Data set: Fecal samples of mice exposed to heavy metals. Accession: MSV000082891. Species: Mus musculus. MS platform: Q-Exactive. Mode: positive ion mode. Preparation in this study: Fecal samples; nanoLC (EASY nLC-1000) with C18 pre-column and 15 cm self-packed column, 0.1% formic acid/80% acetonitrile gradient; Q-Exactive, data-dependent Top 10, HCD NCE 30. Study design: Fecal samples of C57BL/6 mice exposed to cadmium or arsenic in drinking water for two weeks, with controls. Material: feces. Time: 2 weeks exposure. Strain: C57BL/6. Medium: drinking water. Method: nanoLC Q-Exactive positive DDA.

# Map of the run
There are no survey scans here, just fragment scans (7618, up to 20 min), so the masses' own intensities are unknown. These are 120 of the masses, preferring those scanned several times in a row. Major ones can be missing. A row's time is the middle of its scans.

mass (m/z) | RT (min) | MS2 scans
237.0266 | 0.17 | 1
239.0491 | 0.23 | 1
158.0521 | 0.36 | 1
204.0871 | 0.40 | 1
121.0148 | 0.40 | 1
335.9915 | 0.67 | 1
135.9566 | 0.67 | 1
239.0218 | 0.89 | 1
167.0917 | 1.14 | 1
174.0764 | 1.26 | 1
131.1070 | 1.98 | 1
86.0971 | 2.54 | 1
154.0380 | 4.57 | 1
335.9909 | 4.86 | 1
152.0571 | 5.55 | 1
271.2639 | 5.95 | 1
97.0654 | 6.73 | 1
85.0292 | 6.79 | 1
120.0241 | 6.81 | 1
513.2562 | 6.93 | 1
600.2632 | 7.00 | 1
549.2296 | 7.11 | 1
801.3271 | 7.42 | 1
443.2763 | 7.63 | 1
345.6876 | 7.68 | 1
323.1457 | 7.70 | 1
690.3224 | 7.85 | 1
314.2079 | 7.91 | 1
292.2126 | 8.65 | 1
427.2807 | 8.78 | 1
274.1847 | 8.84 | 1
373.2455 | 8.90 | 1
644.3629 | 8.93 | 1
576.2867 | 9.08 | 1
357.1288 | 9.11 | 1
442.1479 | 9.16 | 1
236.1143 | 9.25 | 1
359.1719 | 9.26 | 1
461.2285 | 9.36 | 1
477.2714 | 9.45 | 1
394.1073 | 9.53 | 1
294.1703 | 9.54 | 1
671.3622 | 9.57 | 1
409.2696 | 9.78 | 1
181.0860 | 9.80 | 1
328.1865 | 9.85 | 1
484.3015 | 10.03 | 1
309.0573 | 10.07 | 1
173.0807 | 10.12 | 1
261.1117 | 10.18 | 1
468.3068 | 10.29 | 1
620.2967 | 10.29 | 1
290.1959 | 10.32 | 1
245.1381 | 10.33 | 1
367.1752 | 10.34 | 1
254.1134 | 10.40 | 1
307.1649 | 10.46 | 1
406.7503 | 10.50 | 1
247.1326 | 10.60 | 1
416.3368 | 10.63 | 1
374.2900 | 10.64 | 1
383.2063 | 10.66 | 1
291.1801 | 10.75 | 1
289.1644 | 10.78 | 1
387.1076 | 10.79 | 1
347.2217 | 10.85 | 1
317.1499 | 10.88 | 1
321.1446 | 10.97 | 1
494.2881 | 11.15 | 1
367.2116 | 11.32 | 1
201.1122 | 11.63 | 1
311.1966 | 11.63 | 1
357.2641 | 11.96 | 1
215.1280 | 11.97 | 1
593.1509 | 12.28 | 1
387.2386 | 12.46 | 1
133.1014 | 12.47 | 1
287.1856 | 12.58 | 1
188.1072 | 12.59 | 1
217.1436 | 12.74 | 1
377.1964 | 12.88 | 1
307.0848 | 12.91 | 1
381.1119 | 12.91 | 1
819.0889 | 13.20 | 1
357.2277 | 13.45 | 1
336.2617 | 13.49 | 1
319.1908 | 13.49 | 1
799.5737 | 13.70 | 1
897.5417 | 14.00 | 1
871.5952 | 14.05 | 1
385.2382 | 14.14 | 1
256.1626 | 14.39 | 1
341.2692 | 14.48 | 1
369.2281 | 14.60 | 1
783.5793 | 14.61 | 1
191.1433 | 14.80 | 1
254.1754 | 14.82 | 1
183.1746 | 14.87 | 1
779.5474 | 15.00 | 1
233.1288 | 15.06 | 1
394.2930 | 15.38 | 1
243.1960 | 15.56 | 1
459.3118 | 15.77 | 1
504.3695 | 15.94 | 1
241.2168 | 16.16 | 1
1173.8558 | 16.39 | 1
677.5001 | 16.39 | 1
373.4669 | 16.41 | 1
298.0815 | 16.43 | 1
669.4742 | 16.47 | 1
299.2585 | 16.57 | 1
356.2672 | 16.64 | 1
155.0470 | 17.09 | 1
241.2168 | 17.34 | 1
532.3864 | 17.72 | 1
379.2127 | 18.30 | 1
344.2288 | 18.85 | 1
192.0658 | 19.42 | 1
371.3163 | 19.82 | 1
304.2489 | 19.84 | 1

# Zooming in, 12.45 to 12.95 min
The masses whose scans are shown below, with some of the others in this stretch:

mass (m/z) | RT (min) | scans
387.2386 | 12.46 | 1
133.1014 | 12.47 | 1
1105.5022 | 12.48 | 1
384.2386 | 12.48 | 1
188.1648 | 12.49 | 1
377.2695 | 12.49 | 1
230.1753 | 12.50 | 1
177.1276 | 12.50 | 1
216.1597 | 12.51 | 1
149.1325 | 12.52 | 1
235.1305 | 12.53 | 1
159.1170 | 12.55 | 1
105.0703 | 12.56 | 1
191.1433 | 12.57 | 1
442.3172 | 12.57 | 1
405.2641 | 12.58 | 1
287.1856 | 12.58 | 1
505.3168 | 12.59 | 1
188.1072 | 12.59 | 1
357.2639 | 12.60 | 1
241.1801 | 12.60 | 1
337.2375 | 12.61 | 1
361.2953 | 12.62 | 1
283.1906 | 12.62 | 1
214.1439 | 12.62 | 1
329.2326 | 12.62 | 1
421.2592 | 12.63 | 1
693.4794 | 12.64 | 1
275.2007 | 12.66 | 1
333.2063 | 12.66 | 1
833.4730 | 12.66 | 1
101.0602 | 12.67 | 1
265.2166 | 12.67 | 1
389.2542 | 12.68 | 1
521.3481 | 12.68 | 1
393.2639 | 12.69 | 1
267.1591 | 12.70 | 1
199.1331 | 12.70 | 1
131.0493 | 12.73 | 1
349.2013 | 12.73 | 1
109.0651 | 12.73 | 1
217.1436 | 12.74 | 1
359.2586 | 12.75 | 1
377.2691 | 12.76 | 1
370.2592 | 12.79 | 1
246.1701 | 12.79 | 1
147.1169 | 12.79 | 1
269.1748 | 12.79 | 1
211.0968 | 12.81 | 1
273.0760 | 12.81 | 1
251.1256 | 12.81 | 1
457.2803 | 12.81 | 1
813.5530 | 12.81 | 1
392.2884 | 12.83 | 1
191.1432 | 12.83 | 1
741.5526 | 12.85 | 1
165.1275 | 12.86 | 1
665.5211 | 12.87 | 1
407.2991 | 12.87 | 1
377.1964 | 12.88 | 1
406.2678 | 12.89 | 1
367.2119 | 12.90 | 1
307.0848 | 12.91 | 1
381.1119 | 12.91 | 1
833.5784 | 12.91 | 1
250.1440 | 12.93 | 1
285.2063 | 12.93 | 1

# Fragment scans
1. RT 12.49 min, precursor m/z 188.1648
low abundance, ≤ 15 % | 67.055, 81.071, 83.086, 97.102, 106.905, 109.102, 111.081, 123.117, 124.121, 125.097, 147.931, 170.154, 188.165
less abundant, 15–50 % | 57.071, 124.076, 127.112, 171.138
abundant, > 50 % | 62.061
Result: Ion C10H22NO2+, likely [M+H]+ of C10H21NO2; structure open.
Ranked candidates for C10H21NO2 [M+H]+:
- NAE 8:0, CCCCCCCC(=O)NCCO (0.49)
- other (0.51)
Peak assignments:
- 188.165 precursor
- 171.138 C10H19O2+ loss of NH3
- 170.154 C10H20NO+ loss of H2O
- 127.112 C8H15O+ loss of C2H7NO
- 125.097 C8H13O+
- 109.102 C8H13+
- 62.061 C2H8NO+
- 57.071 C4H9+

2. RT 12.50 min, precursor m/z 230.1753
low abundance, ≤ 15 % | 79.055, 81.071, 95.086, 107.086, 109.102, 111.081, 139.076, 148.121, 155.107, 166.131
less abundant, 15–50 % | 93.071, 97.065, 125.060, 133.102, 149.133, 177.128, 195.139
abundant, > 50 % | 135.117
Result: Ion C12H24NO3+, likely [M+NH4]+ of C12H20O3; structure open.
Ranked candidates for C12H20O3 [M+NH4]+:
- Dihydrojasmonic Acid, CCCCCC1C(=O)CCC1CC(=O)O (0.33)
- other (0.67)
Peak assignments:
- 195.139 C12H19O2+ loss of H2O + NH3
- 177.128 C12H17O+ loss of 2 H2O + NH3
- 155.107 C9H15O2+ loss of C3H9NO
- 149.133 C11H17+
- 135.117 C10H15+
- 133.102 C10H13+
- 125.060 C7H9O2+
- 111.081 C7H11O+
- 109.102 C8H13+
- 107.086 C8H11+
- 97.065 C6H9O+
- 95.086 C7H11+
- 93.071 C7H9+
- 81.071 C6H9+
- 79.055 C6H7+

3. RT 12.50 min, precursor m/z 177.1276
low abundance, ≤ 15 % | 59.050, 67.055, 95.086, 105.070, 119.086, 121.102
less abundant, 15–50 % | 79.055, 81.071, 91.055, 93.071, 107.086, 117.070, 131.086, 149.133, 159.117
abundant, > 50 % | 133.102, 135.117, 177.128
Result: Appears at about the same time as scan 2, and the two masses fit one molecule, C12H20O3, as [M+NH4]+ there and [M+H-2H2O]+ here. That would make the ion C12H17O+.
Peak assignments:
- 177.128 precursor
- 159.117 C12H15+ loss of H2O
- 149.133 C11H17+ loss of CO
- 135.117 C10H15+ loss of C2H2O
- 133.102 C10H13+ loss of C2H4O
- 131.086 C10H11+ loss of C2H6O
- 121.102 C9H13+ loss of C3H4O
- 119.086 C9H11+ loss of C3H6O
- 117.070 C9H9+ loss of C3H8O
- 107.086 C8H11+ loss of C4H6O
- 105.070 C8H9+ loss of C4H8O
- 95.086 C7H11+ loss of C5H6O
- 93.071 C7H9+ loss of C5H8O
- 91.055 C7H7+ loss of C5H10O
- 81.071 C6H9+ loss of C6H8O
- 79.055 C6H7+ loss of C6H10O
- 67.055 C5H7+
- 59.050 C3H7O+

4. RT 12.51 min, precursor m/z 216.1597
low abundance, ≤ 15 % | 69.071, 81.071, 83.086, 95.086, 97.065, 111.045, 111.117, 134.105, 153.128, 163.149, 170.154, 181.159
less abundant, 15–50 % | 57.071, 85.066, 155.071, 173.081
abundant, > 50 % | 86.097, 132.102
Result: Ion C11H22NO3+, likely [M+H]+ of C11H21NO3; structure open.
Peak assignments:
- 170.154 C10H20NO+ loss of CH2O2
- 153.128 C10H17O+ loss of CH5NO2
- 132.102 C6H14NO2+ loss of C5H8O
- 111.045 C6H7O2+
- 97.065 C6H9O+
- 86.097 C5H12N+
- 85.066 C5H9O+
- 69.071 C5H9+
- 57.071 C4H9+

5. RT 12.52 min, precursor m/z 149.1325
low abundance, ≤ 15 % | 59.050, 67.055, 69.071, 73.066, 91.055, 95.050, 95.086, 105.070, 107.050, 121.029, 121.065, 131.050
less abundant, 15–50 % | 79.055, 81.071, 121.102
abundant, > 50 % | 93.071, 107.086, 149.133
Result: Ion formula C11H17+; adduct and structure open.
Peak assignments:
- 149.133 precursor
- 121.102 C9H13+ loss of C2H4
- 107.086 C8H11+ loss of C3H6
- 105.070 C8H9+ loss of C3H8
- 95.086 C7H11+ loss of C4H6
- 93.071 C7H9+ loss of C4H8
- 91.055 C7H7+ loss of C4H10
- 81.071 C6H9+ loss of C5H8
- 79.055 C6H7+ loss of C5H10
- 69.071 C5H9+ loss of C6H8
- 67.055 C5H7+ loss of C6H10

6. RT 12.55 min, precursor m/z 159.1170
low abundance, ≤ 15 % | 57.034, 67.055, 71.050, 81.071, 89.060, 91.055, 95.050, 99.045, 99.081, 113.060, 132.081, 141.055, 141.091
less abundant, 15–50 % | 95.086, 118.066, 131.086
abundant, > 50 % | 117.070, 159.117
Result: Ion formula C12H15+; adduct and structure open.
Peak assignments:
- 159.117 precursor
- 131.086 C10H11+ loss of C2H4
- 117.070 C9H9+ loss of C3H6
- 95.086 C7H11+ loss of C5H4
- 91.055 C7H7+ loss of C5H8
- 81.071 C6H9+ loss of C6H6
- 67.055 C5H7+ loss of C7H8

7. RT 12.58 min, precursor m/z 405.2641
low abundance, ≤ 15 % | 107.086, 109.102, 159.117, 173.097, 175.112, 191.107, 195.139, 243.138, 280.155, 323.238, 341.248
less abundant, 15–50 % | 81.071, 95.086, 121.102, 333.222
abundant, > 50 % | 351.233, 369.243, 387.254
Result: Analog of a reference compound (CC(CCC(=O)O)C1CCC2C3C(=O)C(O)C4CC(O)CCC4(C)C3CCC12C); mass difference -2.0157, -H2. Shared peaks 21, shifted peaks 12. Likely C24H36O5, observed as [M+H]+. The link is tentative.
Peak assignments:
- 387.254 C24H35O4+ loss of H2O
- 369.243 C24H33O3+ loss of 2 H2O
- 351.233 C24H31O2+ loss of 3 H2O
- 341.248 C23H33O2+ loss of CH2O2 + H2O
- 333.222 C24H29O+
- 323.238 C23H31O+
- 195.139 C12H19O2+
- 191.107 C12H15O2+
- 175.112 C12H15O+
- 173.097 C12H13O+
- 159.117 C12H15+
- 121.102 C9H13+
- 109.102 C8H13+
- 107.086 C8H11+
- 95.086 C7H11+
- 81.071 C6H9+

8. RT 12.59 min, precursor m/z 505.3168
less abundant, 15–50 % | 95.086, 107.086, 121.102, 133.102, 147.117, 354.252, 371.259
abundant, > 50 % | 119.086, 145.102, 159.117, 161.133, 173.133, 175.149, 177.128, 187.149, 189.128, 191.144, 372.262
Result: Ion C29H45O7+, likely [M+H]+ of C29H44O7; structure open.
Peak assignments:
- 371.259 C24H35O3+
- 191.144 C13H19O+
- 189.128 C13H17O+
- 187.149 C14H19+
- 177.128 C12H17O+
- 175.149 C13H19+
- 173.133 C13H17+
- 161.133 C12H17+
- 159.117 C12H15+
- 147.117 C11H15+
- 145.102 C11H13+
- 133.102 C10H13+
- 121.102 C9H13+
- 119.086 C9H11+
- 107.086 C8H11+
- 95.086 C7H11+

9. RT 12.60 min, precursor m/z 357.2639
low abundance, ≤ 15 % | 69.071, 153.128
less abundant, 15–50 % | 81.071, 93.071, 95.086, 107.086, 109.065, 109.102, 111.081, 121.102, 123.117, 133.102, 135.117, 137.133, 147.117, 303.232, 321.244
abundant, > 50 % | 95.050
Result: Ion C20H37O5+, likely [M+H]+ of C20H36O5; structure open.
Peak assignments:
- 321.244 C20H33O3+ loss of 2 H2O
- 303.232 C20H31O2+ loss of 3 H2O
- 153.128 C10H17O+
- 147.117 C11H15+
- 137.133 C10H17+
- 135.117 C10H15+
- 133.102 C10H13+
- 123.117 C9H15+
- 121.102 C9H13+
- 111.081 C7H11O+
- 109.102 C8H13+
- 109.065 C7H9O+
- 107.086 C8H11+
- 95.086 C7H11+
- 95.050 C6H7O+
- 93.071 C7H9+
- 81.071 C6H9+
- 69.071 C5H9+

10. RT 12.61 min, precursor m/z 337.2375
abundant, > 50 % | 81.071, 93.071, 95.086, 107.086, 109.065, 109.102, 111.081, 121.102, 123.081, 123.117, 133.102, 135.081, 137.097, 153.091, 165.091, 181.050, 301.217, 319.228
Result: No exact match. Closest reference: FA 18:2;O3 ([M+H-2H2O]+ 293.2111), shifted by +44.0262 (+C2H4O). 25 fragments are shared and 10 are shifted. Ion formula C20H33O4+. The link is tentative.
Peak assignments:
- 319.228 C20H31O3+ loss of H2O
- 301.217 C20H29O2+ loss of 2 H2O
- 165.091 C10H13O2+
- 153.091 C9H13O2+
- 137.097 C9H13O+
- 135.081 C9H11O+
- 133.102 C10H13+
- 123.117 C9H15+
- 123.081 C8H11O+
- 121.102 C9H13+
- 111.081 C7H11O+
- 109.102 C8H13+
- 109.065 C7H9O+
- 107.086 C8H11+
- 95.086 C7H11+
- 93.071 C7H9+
- 81.071 C6H9+

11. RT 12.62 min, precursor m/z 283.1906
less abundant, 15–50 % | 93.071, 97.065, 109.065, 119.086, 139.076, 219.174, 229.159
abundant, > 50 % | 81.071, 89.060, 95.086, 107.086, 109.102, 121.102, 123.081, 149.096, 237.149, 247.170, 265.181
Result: Ion C16H27O4+, likely [M+H]+ of C16H26O4; structure open.
Peak assignments:
- 265.181 C16H25O3+ loss of H2O
- 247.170 C16H23O2+ loss of 2 H2O
- 237.149 C14H21O3+ loss of C2H6O
- 229.159 C16H21O+ loss of 3 H2O
- 149.096 C10H13O+
- 139.076 C8H11O2+
- 123.081 C8H11O+
- 121.102 C9H13+
- 119.086 C9H11+
- 109.102 C8H13+
- 109.065 C7H9O+
- 107.086 C8H11+
- 97.065 C6H9O+
- 95.086 C7H11+
- 93.071 C7H9+
- 81.071 C6H9+

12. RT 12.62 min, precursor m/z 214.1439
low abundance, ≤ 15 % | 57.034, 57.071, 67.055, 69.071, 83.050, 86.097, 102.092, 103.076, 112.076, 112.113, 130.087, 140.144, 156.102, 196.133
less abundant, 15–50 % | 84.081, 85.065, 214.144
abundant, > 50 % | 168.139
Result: Ion C11H20NO3+, likely [M+H]+ of C11H19NO3; structure open.
Peak assignments:
- 214.144 precursor
- 168.139 C10H18NO+ loss of CH2O2
- 140.144 C9H18N+ loss of C2H2O3
- 130.087 C6H12NO2+ loss of C5H8O
- 112.113 C7H14N+
- 112.076 C6H10NO+
- 102.092 C5H12NO+
- 86.097 C5H12N+
- 85.065 C5H9O+
- 84.081 C5H10N+
- 57.071 C4H9+
- 57.034 C3H5O+

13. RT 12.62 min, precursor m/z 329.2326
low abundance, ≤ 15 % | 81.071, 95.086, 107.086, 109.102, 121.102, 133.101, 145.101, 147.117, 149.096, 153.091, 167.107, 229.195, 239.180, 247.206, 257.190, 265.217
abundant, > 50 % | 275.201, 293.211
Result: Ion C18H33O5+, likely [M+H]+ of C18H32O5; structure open.
Peak assignments:
- 293.211 C18H29O3+ loss of 2 H2O
- 275.201 C18H27O2+ loss of 3 H2O
- 265.217 C17H29O2+ loss of CH2O2 + H2O
- 257.190 C18H25O+
- 247.206 C17H27O+
- 239.180 C18H23+
- 229.195 C17H25+
- 167.107 C10H15O2+
- 153.091 C9H13O2+
- 149.096 C10H13O+
- 147.117 C11H15+
- 145.101 C11H13+
- 133.101 C10H13+
- 121.102 C9H13+
- 109.102 C8H13+
- 107.086 C8H11+
- 95.086 C7H11+
- 81.071 C6H9+

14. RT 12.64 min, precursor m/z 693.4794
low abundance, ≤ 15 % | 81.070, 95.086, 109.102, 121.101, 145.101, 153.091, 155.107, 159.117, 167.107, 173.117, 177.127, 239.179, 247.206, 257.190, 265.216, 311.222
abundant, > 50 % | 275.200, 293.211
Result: Ion formula C36H69O12+; adduct and structure open.

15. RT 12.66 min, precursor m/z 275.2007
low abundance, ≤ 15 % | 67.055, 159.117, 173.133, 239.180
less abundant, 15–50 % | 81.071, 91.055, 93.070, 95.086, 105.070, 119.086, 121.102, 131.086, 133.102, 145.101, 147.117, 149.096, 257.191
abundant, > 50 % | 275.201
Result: Ion formula C18H27O2+; adduct and structure open.
Peak assignments:
- 275.201 precursor
- 257.191 C18H25O+ loss of H2O
- 239.180 C18H23+ loss of 2 H2O
- 173.133 C13H17+
- 159.117 C12H15+
- 149.096 C10H13O+
- 147.117 C11H15+
- 145.101 C11H13+
- 133.102 C10H13+
- 131.086 C10H11+
- 121.102 C9H13+
- 119.086 C9H11+
- 105.070 C8H9+
- 95.086 C7H11+
- 93.070 C7H9+
- 91.055 C7H7+
- 81.071 C6H9+
- 67.055 C5H7+

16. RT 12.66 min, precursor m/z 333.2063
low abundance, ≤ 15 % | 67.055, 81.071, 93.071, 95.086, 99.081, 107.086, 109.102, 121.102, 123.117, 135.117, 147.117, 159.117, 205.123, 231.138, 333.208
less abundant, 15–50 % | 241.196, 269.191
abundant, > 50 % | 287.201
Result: Ion C20H29O4+, likely [M+H]+ of C20H28O4; structure open.
Ranked candidates for C20H28O4 [M+H]+:
- Gibberellin A12, C=C1CC23CC1CCC2C1(C)CCCC(C)(C(=O)O)C1C3C(=O)O (0.09)
- pinusolidic acid, C=C1CCC2C(C)(C(=O)O)CCCC2(C)C1CCC1=CCOC1=O (0.03)
- other (0.88)
Peak assignments:
- 333.208 precursor
- 287.201 C19H27O2+ loss of CH2O2
- 269.191 C19H25O+ loss of CH2O2 + H2O
- 241.196 C18H25+ loss of C2H4O4
- 231.138 C15H19O2+
- 205.123 C13H17O2+
- 159.117 C12H15+
- 121.102 C9H13+
- 109.102 C8H13+
- 107.086 C8H11+
- 99.081 C6H11O+
- 95.086 C7H11+
- 81.071 C6H9+

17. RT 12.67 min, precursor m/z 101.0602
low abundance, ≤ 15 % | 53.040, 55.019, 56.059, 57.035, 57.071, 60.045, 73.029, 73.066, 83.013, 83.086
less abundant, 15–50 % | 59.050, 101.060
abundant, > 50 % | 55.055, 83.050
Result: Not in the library, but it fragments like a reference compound (Cc1cc(O)c(C)o1) offset by -12.0000 = -C. 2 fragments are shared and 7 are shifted. Formula C5H8O2, [M+H]+. Treat the relationship as a lead only.
Peak assignments:
- 101.060 precursor
- 83.050 C5H7O+ loss of H2O
- 73.066 C4H9O+ loss of CO
- 73.029 C3H5O2+ loss of C2H4
- 59.050 C3H7O+ loss of C2H2O
- 57.071 C4H9+ loss of CO2
- 57.035 C3H5O+ loss of C2H4O
- 55.055 C4H7+ loss of CH2O2
- 55.019 C3H3O+ loss of C2H6O
- 53.040 C4H5+ loss of CH4O2

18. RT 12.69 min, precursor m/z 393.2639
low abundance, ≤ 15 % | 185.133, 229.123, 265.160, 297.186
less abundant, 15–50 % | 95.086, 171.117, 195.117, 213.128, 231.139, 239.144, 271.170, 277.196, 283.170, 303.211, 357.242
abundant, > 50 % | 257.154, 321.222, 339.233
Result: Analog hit: a known compound | CC(C=CC(=O)O)C1CCC2C3C(O)C(O)C4CC(O)CCC4(C)C3CCC12C | [M+H]+ | delta -14.0157 | -CH2. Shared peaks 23, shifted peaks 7. Likely C23H36O5, observed as [M+H]+. The scaffold is a hypothesis.
Peak assignments:
- 339.233 C23H31O2+ loss of 3 H2O
- 321.222 C23H29O+
- 303.211 C23H27+
- 297.186 C20H25O2+
- 277.196 C21H25+
- 231.139 C15H19O2+
- 213.128 C15H17O+
- 195.117 C15H15+
- 185.133 C14H17+
- 171.117 C13H15+

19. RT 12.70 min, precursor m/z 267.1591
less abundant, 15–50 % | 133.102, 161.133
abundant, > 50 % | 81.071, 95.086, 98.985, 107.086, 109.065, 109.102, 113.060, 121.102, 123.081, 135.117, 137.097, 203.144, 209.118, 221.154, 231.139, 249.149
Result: Ion formula C15H23O4+; adduct and structure open.
Peak assignments:
- 249.149 C15H21O3+ loss of H2O
- 231.139 C15H19O2+ loss of 2 H2O
- 221.154 C14H21O2+ loss of CH2O2
- 209.118 C12H17O3+ loss of C3H6O
- 203.144 C14H19O+ loss of CH2O2 + H2O
- 161.133 C12H17+
- 137.097 C9H13O+
- 135.117 C10H15+
- 133.102 C10H13+
- 123.081 C8H11O+
- 121.102 C9H13+
- 113.060 C6H9O2+
- 109.102 C8H13+
- 109.065 C7H9O+
- 107.086 C8H11+
- 95.086 C7H11+
- 81.071 C6H9+

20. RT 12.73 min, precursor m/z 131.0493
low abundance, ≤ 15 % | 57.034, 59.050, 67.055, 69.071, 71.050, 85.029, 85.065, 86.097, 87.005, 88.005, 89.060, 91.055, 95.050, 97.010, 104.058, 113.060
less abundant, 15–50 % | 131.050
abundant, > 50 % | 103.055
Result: Tentatively Cinnamic acid, O=C(O)C=Cc1ccccc1 or a related isomer (C9H8O2, [M+H-H2O]+).
Ranked candidates for C9H8O2 [M+H-H2O]+:
- Cinnamic acid, O=C(O)C=Cc1ccccc1 (0.38)
- other (0.62)
Peak assignments:
- 131.050 precursor
- 103.055 C8H7+ loss of CO

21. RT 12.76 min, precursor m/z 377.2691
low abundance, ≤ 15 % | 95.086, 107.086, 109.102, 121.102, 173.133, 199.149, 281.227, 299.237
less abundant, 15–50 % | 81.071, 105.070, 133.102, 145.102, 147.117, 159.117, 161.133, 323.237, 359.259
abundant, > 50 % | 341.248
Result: [M+H-H2O]+ of C23H38O5; best candidate, uncertain: Norcholic acid, CC(CC(=O)O)C1CCC2C3C(O)CC4CC(O)CCC4(C)C3CC(O)C12C.
Ranked candidates:
- Norcholic acid, CC(CC(=O)O)C1CCC2C3C(O)CC4CC(O)CCC4(C)C3CC(O)C12C as [M+H-H2O]+ (0.57)
- Noravicholic acid, CC(CC(=O)O)C1C(O)CC2C3C(O)CC4CC(O)CCC4(C)C3CCC21C as [M+H-H2O]+ (0.06)
- CC(CC(=O)O)C1CCC2C3C=CC4CC(O)CCC4(C)C3CC(O)C12C as [M+H]+ (0.05)
- Norhyocholic acid, CC(CC(=O)O)C1CCC2C3C(O)C(O)C4CC(O)CCC4(C)C3CCC12C as [M+H-H2O]+ (0.03)
- other (0.29)
Peak assignments:
- 359.259 C23H35O3+ loss of H2O
- 341.248 C23H33O2+ loss of 2 H2O
- 323.237 C23H31O+ loss of 3 H2O
- 299.237 C21H31O+ loss of C2H6O3
- 281.227 C21H29+
- 199.149 C15H19+
- 173.133 C13H17+
- 161.133 C12H17+
- 159.117 C12H15+
- 147.117 C11H15+
- 145.102 C11H13+
- 133.102 C10H13+
- 121.102 C9H13+
- 109.102 C8H13+
- 107.086 C8H11+
- 105.070 C8H9+
- 95.086 C7H11+
- 81.071 C6H9+

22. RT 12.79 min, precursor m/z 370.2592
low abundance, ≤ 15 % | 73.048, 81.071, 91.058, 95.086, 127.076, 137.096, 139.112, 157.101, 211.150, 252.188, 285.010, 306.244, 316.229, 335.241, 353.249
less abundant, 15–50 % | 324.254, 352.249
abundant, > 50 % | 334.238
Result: Ion formula C20H36NO5+; adduct and structure open.
Peak assignments:
- 352.249 C20H34NO4+ loss of H2O
- 334.238 C20H32NO3+ loss of 2 H2O
- 324.254 C19H34NO3+ loss of CH2O2

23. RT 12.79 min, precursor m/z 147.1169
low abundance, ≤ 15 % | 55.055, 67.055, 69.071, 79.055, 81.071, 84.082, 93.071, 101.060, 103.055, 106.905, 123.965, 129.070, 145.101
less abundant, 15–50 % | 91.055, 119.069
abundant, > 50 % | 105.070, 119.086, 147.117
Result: Ion formula C11H15+; adduct and structure open.
Peak assignments:
- 147.117 precursor
- 119.086 C9H11+ loss of C2H4
- 105.070 C8H9+ loss of C3H6
- 103.055 C8H7+ loss of C3H8
- 93.071 C7H9+ loss of C4H6
- 91.055 C7H7+ loss of C4H8
- 81.071 C6H9+ loss of C5H6
- 79.055 C6H7+ loss of C5H8
- 69.071 C5H9+ loss of C6H6
- 67.055 C5H7+ loss of C6H8
- 55.055 C4H7+ loss of C7H8

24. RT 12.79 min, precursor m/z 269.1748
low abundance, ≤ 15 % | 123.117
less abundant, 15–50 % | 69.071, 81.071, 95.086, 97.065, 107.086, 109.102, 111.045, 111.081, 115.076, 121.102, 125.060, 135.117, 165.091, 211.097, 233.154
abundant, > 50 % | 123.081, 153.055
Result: Ion C15H25O4+, likely [M+H]+ of C15H24O4; structure open.
Peak assignments:
- 233.154 C15H21O2+ loss of 2 H2O
- 211.097 C11H15O4+ loss of C4H10
- 165.091 C10H13O2+
- 153.055 C8H9O3+
- 135.117 C10H15+
- 125.060 C7H9O2+
- 123.117 C9H15+
- 123.081 C8H11O+
- 121.102 C9H13+
- 115.076 C6H11O2+
- 111.081 C7H11O+
- 111.045 C6H7O2+
- 109.102 C8H13+
- 107.086 C8H11+
- 97.065 C6H9O+
- 95.086 C7H11+
- 81.071 C6H9+
- 69.071 C5H9+

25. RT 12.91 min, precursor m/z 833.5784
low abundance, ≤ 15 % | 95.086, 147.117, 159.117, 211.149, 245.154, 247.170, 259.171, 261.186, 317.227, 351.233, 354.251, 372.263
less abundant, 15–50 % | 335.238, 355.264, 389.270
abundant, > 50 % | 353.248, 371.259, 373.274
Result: By mass alone: 159.117 C12H15+, 147.117 C11H15+, 95.086 C7H11+. No formula scored well. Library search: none.

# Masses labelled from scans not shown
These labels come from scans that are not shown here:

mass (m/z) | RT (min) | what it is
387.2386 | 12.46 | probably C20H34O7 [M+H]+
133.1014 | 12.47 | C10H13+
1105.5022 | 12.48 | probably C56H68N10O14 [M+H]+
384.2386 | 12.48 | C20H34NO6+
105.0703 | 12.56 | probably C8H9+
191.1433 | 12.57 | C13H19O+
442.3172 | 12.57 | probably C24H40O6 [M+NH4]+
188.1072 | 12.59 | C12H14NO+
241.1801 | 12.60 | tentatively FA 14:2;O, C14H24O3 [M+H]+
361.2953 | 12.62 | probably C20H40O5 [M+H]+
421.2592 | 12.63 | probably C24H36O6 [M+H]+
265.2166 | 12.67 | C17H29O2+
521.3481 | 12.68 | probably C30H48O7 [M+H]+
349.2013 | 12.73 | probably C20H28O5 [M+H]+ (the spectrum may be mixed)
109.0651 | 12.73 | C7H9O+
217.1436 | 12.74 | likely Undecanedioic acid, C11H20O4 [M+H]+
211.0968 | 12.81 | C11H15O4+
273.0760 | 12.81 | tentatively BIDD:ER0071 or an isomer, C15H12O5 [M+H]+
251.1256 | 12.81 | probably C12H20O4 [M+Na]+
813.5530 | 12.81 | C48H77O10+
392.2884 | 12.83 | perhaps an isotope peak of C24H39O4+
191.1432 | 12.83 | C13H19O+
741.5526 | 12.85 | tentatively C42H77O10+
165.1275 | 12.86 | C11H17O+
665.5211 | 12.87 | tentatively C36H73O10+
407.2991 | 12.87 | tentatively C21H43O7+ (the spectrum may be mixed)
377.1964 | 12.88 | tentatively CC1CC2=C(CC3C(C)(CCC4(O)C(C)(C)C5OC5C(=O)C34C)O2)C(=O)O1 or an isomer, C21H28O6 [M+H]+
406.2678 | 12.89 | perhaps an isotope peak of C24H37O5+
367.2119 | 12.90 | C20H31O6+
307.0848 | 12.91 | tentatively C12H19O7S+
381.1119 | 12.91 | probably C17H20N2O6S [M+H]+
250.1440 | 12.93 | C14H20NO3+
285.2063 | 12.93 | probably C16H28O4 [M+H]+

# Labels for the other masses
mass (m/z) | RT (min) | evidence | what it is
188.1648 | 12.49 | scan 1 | probably C10H21NO2 [M+H]+
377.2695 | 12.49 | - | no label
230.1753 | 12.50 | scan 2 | probably C12H20O3 [M+NH4]+
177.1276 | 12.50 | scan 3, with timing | probably [M+H-2H2O]+ of the molecule that gives 230.1753 (C12H20O3)
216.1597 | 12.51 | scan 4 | probably C11H21NO3 [M+H]+
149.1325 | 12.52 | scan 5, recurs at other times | C11H17+ (perhaps background, or a peak's tail)
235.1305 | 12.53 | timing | probably [M+Na]+ of the molecule that gives 230.1753 (C12H20O3)
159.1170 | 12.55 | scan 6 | C12H15+
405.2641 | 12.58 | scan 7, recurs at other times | probably C24H36O5 [M+H]+ (perhaps background, or a peak's tail)
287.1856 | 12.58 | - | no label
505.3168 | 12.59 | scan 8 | probably C29H44O7 [M+H]+
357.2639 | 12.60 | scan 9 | probably C20H36O5 [M+H]+
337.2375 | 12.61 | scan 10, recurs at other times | C20H33O4+ (perhaps background, or a peak's tail)
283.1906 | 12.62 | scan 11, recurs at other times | probably C16H26O4 [M+H]+ (perhaps background, or a peak's tail)
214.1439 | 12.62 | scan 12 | probably C11H19NO3 [M+H]+
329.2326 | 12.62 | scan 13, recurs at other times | probably C18H32O5 [M+H]+ (perhaps background, or a peak's tail)
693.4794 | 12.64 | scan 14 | probably C36H69O12+
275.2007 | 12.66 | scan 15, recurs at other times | C18H27O2+ (perhaps background, or a peak's tail)
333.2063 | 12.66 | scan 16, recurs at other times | probably C20H28O4 [M+H]+ (perhaps background, or a peak's tail)
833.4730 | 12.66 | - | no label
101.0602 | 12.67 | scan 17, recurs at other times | probably C5H8O2 [M+H]+ (perhaps background, or a peak's tail)
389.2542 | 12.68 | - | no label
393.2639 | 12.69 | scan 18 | probably C23H36O5 [M+H]+
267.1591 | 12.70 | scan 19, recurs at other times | C15H23O4+ (perhaps background, or a peak's tail)
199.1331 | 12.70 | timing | probably [M+H-H2O]+ of the molecule that gives 217.1436 (likely Undecanedioic acid)
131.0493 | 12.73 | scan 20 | tentatively Cinnamic acid or an isomer, C9H8O2 [M+H-H2O]+
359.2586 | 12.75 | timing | probably [M+H-2H2O]+ of the molecule that gives 377.2691 (tentatively Norcholic acid)
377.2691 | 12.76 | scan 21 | tentatively Norcholic acid, C23H38O5 [M+H-H2O]+
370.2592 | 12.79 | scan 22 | C20H36NO5+
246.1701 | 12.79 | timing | probably [M+NH4]+ of the molecule that gives 251.1256 (C12H20O4)
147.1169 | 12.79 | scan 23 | C11H15+
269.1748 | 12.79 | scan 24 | probably C15H24O4 [M+H]+
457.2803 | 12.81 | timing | probably [2M+H]+ of the molecule that gives 251.1256 (C12H20O4)
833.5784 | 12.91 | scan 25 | no label

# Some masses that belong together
- At 12.50 min, 3 masses probably come from one molecule, C12H20O3: 230.1753 [M+NH4]+, 235.1305 [M+Na]+ and 177.1276 [M+H-2H2O]+.
- At 12.74 min, 2 masses probably come from one molecule, likely Undecanedioic acid (C11H20O4): 217.1436 [M+H]+ and 199.1331 [M+H-H2O]+.
- At 12.76 min, 2 masses probably come from one molecule, tentatively Norcholic acid (C23H38O5): 377.2691 [M+H-H2O]+ and 359.2586 [M+H-2H2O]+.
- At 12.81 min, 3 masses probably come from one molecule, C12H20O4: 251.1256 [M+Na]+, 246.1701 [M+NH4]+ and 457.2803 [2M+H]+.